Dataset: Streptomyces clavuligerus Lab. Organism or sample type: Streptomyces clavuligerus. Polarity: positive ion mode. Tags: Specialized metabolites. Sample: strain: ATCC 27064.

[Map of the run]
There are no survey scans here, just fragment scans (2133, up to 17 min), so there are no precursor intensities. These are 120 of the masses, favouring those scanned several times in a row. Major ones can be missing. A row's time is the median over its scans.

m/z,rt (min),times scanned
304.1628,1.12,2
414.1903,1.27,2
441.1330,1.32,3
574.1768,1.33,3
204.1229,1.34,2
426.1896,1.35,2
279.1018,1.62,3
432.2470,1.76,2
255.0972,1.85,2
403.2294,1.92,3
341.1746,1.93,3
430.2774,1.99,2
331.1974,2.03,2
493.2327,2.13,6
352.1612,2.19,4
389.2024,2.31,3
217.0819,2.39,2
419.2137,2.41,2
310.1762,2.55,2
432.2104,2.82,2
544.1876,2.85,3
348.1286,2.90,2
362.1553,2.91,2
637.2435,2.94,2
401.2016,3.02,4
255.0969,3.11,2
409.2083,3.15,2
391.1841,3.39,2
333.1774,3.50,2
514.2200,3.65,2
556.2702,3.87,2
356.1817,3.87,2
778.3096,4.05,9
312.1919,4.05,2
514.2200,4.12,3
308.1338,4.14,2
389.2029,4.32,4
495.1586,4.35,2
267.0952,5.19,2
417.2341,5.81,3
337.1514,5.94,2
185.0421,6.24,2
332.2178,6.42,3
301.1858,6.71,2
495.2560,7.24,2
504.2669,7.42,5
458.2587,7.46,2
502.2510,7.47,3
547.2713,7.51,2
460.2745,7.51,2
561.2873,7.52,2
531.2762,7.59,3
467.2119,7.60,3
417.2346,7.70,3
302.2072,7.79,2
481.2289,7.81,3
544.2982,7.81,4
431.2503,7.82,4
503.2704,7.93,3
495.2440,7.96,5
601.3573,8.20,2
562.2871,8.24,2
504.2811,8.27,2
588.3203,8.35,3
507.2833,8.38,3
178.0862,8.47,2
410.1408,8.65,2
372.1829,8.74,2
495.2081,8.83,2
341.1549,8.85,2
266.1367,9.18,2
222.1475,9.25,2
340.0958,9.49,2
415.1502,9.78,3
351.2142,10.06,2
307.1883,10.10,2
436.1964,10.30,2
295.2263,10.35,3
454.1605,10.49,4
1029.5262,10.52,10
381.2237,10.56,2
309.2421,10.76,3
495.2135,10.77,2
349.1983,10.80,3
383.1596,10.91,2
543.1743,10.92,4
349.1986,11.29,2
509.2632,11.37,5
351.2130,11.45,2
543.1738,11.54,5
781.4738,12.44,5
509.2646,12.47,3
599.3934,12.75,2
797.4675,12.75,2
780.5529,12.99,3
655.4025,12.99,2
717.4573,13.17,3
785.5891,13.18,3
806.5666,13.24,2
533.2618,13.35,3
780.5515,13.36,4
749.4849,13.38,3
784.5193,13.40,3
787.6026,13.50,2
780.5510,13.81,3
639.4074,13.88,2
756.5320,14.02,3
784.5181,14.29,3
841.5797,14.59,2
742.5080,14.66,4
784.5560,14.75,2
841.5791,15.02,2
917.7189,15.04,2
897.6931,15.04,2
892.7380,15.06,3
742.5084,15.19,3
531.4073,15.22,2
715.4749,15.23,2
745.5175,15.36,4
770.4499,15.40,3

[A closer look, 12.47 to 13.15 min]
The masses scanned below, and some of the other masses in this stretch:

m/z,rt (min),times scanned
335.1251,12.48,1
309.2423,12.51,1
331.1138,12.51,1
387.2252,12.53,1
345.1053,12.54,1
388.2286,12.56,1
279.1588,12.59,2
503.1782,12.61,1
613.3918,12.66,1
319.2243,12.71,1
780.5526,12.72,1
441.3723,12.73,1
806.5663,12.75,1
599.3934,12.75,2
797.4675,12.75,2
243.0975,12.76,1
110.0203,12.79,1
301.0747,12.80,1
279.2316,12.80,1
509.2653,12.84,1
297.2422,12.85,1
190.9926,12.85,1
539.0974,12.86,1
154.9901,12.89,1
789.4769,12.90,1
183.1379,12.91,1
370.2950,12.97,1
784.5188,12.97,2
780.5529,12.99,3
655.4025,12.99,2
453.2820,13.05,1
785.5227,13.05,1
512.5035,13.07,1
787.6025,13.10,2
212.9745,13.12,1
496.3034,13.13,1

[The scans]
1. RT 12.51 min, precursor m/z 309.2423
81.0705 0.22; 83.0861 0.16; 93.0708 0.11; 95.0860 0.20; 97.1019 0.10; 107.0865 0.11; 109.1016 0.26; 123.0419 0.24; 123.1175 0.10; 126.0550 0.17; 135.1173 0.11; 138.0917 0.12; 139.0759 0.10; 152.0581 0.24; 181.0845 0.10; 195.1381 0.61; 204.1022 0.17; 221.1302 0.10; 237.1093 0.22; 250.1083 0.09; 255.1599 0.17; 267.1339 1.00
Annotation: Tentative composition C19H33O3+. Much of the strong signal is not assigned to this ion.

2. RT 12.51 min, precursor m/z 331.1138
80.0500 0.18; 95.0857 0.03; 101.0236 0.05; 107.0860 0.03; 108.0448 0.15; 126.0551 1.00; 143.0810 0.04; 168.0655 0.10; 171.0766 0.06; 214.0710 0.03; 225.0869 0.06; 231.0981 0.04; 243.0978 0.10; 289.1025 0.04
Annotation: Tentative composition C13H19N2O8+.
Fragment ions:
- 80.0500 C5H6N+
- 101.0236 C4H5O3+
- 108.0448 C6H6NO+
- 126.0551 C6H8NO2+
- 168.0655 C8H10NO3+
- 171.0766 C7H11N2O3+
- 225.0869 C10H13N2O4+
- 231.0981 C9H15N2O5+
- 243.0978 C10H15N2O5+ loss of C3H4O3

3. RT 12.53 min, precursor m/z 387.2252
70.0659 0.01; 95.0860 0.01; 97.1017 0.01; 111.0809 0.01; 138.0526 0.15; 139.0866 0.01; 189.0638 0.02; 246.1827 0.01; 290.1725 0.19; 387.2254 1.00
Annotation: Tentative composition C20H32N2NaO4+.
Fragment ions:
- 70.0659 C4H8N+
- 97.1017 C7H13+
- 138.0526 C5H9NNaO2+
- 139.0866 C7H11N2O+
- 189.0638 C8H10N2NaO2+
- 246.1827 C14H25NNaO+
- 290.1725 C15H25NNaO3+ loss of C5H7NO
- 387.2254 C20H32N2NaO4+ (precursor)

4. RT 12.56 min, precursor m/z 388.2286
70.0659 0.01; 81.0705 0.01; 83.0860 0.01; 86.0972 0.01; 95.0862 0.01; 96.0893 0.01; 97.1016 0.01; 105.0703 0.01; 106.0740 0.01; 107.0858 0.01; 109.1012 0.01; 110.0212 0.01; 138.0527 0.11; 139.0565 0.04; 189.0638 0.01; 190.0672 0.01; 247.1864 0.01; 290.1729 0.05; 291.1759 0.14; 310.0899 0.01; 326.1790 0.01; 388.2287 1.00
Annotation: Fragments with one fitting formula: 107.0858 C8H11+, 105.0703 C8H9+, 97.1016 C7H13+, 81.0705 C6H9+. Formula: undetermined. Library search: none.

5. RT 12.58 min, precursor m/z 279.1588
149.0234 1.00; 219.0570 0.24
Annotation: Likely Dibutyl phthalate, CCCCOC(=O)c1ccccc1C(=O)OCCCC or a close isomer (C16H22O4, [M+H]+). Class: Benzene and substituted derivatives.
Fragment ions:
- 149.0234 C8H5O3+

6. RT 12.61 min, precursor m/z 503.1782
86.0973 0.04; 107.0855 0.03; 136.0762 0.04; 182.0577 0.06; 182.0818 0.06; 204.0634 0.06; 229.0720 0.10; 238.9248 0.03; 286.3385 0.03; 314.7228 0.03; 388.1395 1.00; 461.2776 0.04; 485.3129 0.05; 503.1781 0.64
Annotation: Candidate ion formulas, none certain: C26H28N2NaO7+ 0.20. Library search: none.

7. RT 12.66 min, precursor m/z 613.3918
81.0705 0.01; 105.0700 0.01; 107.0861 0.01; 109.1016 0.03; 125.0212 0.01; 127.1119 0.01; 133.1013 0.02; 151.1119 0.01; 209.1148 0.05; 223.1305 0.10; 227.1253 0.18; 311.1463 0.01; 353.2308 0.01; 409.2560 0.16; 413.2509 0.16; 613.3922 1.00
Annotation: Fragments with one fitting formula: 151.1119 C10H15O+, 133.1013 C10H13+, 127.1119 C8H15O+, 109.1016 C8H13+. Candidate ion formulas, none certain: C31H58NaO10+ 0.34. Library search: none.

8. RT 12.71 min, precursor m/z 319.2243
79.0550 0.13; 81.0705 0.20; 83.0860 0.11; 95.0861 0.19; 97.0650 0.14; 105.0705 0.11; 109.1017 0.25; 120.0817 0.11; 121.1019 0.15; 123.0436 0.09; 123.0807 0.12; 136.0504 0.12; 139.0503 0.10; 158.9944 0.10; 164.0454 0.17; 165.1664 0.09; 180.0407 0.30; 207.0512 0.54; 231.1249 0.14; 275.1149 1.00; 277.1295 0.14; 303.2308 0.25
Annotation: Fragments with one fitting formula: 136.0504 C6H6N3O+, 123.0807 C8H11O+, 121.1019 C9H13+, 109.1017 C8H13+, 105.0705 C8H9+, 97.0650 C6H9O+, 95.0861 C7H11+, 83.0860 C6H11+, 81.0705 C6H9+. Formula: undetermined. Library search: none.

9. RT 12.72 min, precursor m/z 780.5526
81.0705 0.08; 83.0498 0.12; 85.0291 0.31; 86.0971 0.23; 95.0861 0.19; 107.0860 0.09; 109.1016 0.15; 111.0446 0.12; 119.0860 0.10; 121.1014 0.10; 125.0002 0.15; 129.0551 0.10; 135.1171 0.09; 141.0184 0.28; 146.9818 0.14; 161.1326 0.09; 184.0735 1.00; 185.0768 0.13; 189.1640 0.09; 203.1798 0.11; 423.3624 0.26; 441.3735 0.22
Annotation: Likely the lipid PC 36:5 (C44H78NO8P, [M+H]+).
Fragment ions:
- 81.0705 C6H9+
- 83.0498 C5H7O+
- 85.0291 C4H5O2+
- 86.0971 C5H12N+
- 95.0861 C7H11+
- 107.0860 C8H11+
- 109.1016 C8H13+
- 111.0446 C6H7O2+
- 119.0860 C9H11+
- 121.1014 C9H13+
- 125.0002 C2H6O4P+
- 129.0551 C6H9O3+
- 135.1171 C10H15+
- 141.0184 C6H5O4+
- 161.1326 C12H17+
- 184.0735 C5H15NO4P+
- 189.1640 C14H21+
- 203.1798 C15H23+
- 423.3624 C30H47O+
- 441.3735 C30H49O2+

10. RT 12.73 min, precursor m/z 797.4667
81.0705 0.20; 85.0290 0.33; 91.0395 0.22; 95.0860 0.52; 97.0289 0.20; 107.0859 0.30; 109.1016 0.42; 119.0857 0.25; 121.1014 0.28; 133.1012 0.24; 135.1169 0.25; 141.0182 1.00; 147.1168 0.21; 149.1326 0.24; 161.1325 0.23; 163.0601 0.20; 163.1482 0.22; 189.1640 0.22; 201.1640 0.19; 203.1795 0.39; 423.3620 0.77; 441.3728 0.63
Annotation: [M+H]+ of C42H68O14; a weak lead is Soyasaponin III, CC1(C)CC(O)C2(C)CCC3(C)C(=CCC4C5(C)CCC(OC6OC(C(=O)O)C(O)C(O)C6OC6OC(CO)C(O)C(O)C6O)C(C)(CO)C5CCC43C)C2C1 or something close to it.
Fragment ions:
- 81.0705 C6H9+
- 85.0290 C4H5O2+
- 91.0395 C3H7O3+
- 95.0860 C7H11+
- 97.0289 C5H5O2+
- 107.0859 C8H11+
- 109.1016 C8H13+
- 119.0857 C9H11+
- 121.1014 C9H13+
- 133.1012 C10H13+
- 135.1169 C10H15+
- 141.0182 C6H5O4+
- 147.1168 C11H15+
- 149.1326 C11H17+
- 161.1325 C12H17+
- 163.0601 C6H11O5+
- 163.1482 C12H19+
- 189.1640 C14H21+
- 201.1640 C15H21+
- 203.1795 C15H23+
- 423.3620 C30H47O+
- 441.3728 C30H49O2+
Possible structures for C42H68O14 [M+H]+ (probability):
- Soyasaponin III, CC1(C)CC(O)C2(C)CCC3(C)C(=CCC4C5(C)CCC(OC6OC(C(=O)O)C(O)C(O)C6OC6OC(CO)C(O)C(O)C6O)C(C)(CO)C5CCC43C)C2C1 (0.18)
- not listed (0.82)

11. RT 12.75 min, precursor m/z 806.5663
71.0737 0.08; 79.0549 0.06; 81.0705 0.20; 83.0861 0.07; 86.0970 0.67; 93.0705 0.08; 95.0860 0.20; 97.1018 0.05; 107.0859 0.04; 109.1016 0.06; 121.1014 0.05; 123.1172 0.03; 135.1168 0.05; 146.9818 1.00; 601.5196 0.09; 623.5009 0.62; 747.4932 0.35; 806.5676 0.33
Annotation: Ion C44H82NNaO8P+, likely [M+Na]+ of C44H82NO8P; structure open. Class: Glycerophospholipids.
Fragment ions:
- 79.0549 C6H7+
- 81.0705 C6H9+
- 83.0861 C6H11+
- 86.0970 C5H12N+
- 93.0705 C7H9+
- 95.0860 C7H11+
- 97.1018 C7H13+
- 107.0859 C8H11+
- 109.1016 C8H13+
- 121.1014 C9H13+
- 135.1168 C10H15+
- 146.9818 C2H5NaO4P+
- 747.4932 C41H73NaO8P+ loss of C3H9N
- 806.5676 C44H82NNaO8P+ (precursor)

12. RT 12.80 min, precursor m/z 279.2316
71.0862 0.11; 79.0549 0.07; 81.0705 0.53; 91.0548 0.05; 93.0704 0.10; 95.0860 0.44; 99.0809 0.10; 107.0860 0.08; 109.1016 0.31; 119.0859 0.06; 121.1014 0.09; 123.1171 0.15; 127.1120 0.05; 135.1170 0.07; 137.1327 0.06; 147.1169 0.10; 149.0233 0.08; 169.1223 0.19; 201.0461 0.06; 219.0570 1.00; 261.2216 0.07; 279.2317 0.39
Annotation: Ion formula C18H31O2+; adduct and structure open.
Fragment ions:
- 71.0862 C5H11+
- 79.0549 C6H7+
- 81.0705 C6H9+
- 91.0548 C7H7+
- 93.0704 C7H9+
- 95.0860 C7H11+
- 99.0809 C6H11O+
- 107.0860 C8H11+
- 109.1016 C8H13+
- 119.0859 C9H11+
- 121.1014 C9H13+
- 123.1171 C9H15+
- 127.1120 C8H15O+
- 135.1170 C10H15+
- 137.1327 C10H17+
- 147.1169 C11H15+
- 169.1223 C10H17O2+
- 261.2216 C18H29O+ loss of H2O
- 279.2317 C18H31O2+ (precursor)

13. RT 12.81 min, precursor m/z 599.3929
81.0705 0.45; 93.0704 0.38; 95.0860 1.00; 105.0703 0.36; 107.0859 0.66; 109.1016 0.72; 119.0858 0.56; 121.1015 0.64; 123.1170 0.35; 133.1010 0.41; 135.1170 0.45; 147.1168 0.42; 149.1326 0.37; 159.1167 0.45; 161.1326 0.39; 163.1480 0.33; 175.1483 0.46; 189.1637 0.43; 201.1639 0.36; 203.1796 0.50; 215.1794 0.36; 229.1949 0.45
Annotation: [M+H-2H2O]+ of C36H58O9; a weak lead is soyasapogenol B 3-O-beta-glucuronide, CC1(C)CC(O)C2(C)CCC3(C)C(=CCC4C5(C)CCC(OC6OC(C(=O)O)C(O)C(O)C6O)C(C)(CO)C5CCC43C)C2C1 or something close to it.
Fragment ions:
- 81.0705 C6H9+
- 93.0704 C7H9+
- 95.0860 C7H11+
- 105.0703 C8H9+
- 107.0859 C8H11+
- 109.1016 C8H13+
- 119.0858 C9H11+
- 121.1015 C9H13+
- 123.1170 C9H15+
- 133.1010 C10H13+
- 135.1170 C10H15+
- 147.1168 C11H15+
- 149.1326 C11H17+
- 159.1167 C12H15+
- 161.1326 C12H17+
- 163.1480 C12H19+
- 175.1483 C13H19+
- 189.1637 C14H21+
- 201.1639 C15H21+
- 203.1796 C15H23+
- 215.1794 C16H23+
- 229.1949 C17H25+
Possible structures for C36H58O9 [M+H-2H2O]+ (probability):
- soyasapogenol B 3-O-beta-glucuronide, CC1(C)CC(O)C2(C)CCC3(C)C(=CCC4C5(C)CCC(OC6OC(C(=O)O)C(O)C(O)C6O)C(C)(CO)C5CCC43C)C2C1 (0.24)
- not listed (0.76)

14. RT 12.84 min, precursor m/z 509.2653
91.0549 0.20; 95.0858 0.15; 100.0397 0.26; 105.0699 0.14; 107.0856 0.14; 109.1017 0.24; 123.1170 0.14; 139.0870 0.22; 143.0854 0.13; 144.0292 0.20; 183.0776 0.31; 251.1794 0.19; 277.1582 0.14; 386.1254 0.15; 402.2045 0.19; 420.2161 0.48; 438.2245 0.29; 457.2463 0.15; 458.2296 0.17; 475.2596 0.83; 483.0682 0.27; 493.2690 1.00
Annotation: Ion formula C29H37N2O6+; adduct and structure open. Class: Prenol lipids.
Fragment ions:
- 91.0549 C7H7+
- 95.0858 C7H11+
- 100.0397 C4H6NO2+
- 105.0699 C8H9+
- 107.0856 C8H11+
- 109.1017 C8H13+
- 123.1170 C9H15+
- 139.0870 C7H11N2O+
- 143.0854 C11H11+
- 144.0292 C5H6NO4+
- 183.0776 C8H11N2O3+
- 251.1794 C19H23+
- 402.2045 C23H30O6+•
- 457.2463 C26H35NO6+•

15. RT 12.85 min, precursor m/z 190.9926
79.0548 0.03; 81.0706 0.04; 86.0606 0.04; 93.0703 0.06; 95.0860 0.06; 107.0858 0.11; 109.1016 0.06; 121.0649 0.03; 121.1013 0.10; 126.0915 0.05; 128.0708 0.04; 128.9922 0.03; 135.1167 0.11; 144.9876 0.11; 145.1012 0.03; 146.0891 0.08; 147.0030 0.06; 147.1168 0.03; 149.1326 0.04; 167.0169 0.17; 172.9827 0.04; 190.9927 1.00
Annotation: Neutral losses: H2O to 172.9827, CO2 to 147.0030, CH2O2 to 144.9876. Formula: undetermined. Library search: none.

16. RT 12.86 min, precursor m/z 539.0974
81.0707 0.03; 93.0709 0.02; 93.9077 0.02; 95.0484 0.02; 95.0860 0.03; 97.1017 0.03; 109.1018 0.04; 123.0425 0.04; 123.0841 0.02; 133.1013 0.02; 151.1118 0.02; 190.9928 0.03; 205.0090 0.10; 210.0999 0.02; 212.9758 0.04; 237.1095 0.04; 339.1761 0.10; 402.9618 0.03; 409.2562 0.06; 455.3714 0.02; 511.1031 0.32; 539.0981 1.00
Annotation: Tentative composition C30H19O10+.

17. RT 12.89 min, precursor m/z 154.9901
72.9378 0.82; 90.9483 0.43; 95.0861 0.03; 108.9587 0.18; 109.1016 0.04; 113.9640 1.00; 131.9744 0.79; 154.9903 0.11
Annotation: Reads as inorganic or metal-containing ion.

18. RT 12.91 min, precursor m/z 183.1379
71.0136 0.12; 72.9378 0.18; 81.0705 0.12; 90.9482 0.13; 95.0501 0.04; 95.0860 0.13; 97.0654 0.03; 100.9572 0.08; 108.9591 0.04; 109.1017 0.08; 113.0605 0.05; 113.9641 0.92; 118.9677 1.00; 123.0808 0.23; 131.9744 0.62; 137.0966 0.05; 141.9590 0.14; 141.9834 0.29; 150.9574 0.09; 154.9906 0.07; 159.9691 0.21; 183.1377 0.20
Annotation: Ion C11H19O2+, likely [M+H]+ of C11H18O2; structure open. Much of the strong signal is not assigned to this ion.

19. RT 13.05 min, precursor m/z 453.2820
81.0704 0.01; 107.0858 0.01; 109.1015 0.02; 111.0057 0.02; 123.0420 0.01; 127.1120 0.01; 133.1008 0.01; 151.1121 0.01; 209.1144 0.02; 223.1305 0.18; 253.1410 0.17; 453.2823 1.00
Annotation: Ion C23H42NaO7+, likely [M+Na]+ of C23H42O7; structure open.
Fragment ions:
- 81.0704 C6H9+
- 109.1015 C8H13+
- 111.0057 C3H4NaO3+
- 209.1144 C10H18NaO3+
- 223.1305 C11H20NaO3+
- 253.1410 C12H22NaO4+
- 453.2823 C23H42NaO7+ (precursor)

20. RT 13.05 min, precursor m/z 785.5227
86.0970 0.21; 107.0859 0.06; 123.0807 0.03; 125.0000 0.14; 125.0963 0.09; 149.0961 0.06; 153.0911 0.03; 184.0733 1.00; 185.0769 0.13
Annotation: Fragments with one fitting formula: 149.0961 C10H13O+, 125.0963 C8H13O+, 107.0859 C8H11+, 86.0970 C5H12N+. Formula: undetermined. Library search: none.

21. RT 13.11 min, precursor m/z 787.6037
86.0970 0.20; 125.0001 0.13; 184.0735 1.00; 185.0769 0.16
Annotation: Ion formula C44H85NO8P+; adduct and structure open. Class: Glycerophospholipids. The selected precursor is its M+1 isotope peak.

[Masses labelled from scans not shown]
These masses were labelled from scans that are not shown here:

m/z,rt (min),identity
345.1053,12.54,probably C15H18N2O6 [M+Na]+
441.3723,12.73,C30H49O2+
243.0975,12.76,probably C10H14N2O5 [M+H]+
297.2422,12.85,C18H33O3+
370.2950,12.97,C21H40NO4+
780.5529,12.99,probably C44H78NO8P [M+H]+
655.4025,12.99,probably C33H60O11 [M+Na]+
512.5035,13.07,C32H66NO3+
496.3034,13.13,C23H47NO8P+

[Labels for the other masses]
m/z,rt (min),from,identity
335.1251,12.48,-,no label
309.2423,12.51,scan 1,tentatively C19H33O3+ (the spectrum may be mixed)
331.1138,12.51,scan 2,tentatively C13H19N2O8+
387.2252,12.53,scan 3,tentatively C20H32N2NaO4+
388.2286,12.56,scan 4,no label
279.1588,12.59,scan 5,"likely Dibutyl phthalate or an isomer, C16H22O4 [M+H]+, usually a lab contaminant"
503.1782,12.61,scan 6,no label
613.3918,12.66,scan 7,no label
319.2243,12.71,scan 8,no label
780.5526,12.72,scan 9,"likely PC 36:5, C44H78NO8P [M+H]+"
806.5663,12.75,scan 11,probably C44H82NO8P [M+Na]+
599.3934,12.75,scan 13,"tentatively soyasapogenol B 3-O-beta-glucuronide or an isomer, C36H58O9 [M+H-2H2O]+"
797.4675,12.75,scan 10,"tentatively Soyasaponin III or an isomer, C42H68O14 [M+H]+"
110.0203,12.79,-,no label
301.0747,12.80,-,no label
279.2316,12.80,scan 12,C18H31O2+
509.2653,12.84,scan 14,C29H37N2O6+
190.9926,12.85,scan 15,no label
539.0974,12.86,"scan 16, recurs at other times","tentatively C30H19O10+ (perhaps background, or a peak's tail)"
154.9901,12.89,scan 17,probably an inorganic or metal-containing ion
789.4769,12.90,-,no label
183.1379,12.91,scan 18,probably C11H18O2 [M+H]+ (the spectrum may be mixed)
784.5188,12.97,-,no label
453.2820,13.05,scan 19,probably C23H42O7 [M+Na]+
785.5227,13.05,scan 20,no label
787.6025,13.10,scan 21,perhaps an isotope peak of C44H85NO8P+
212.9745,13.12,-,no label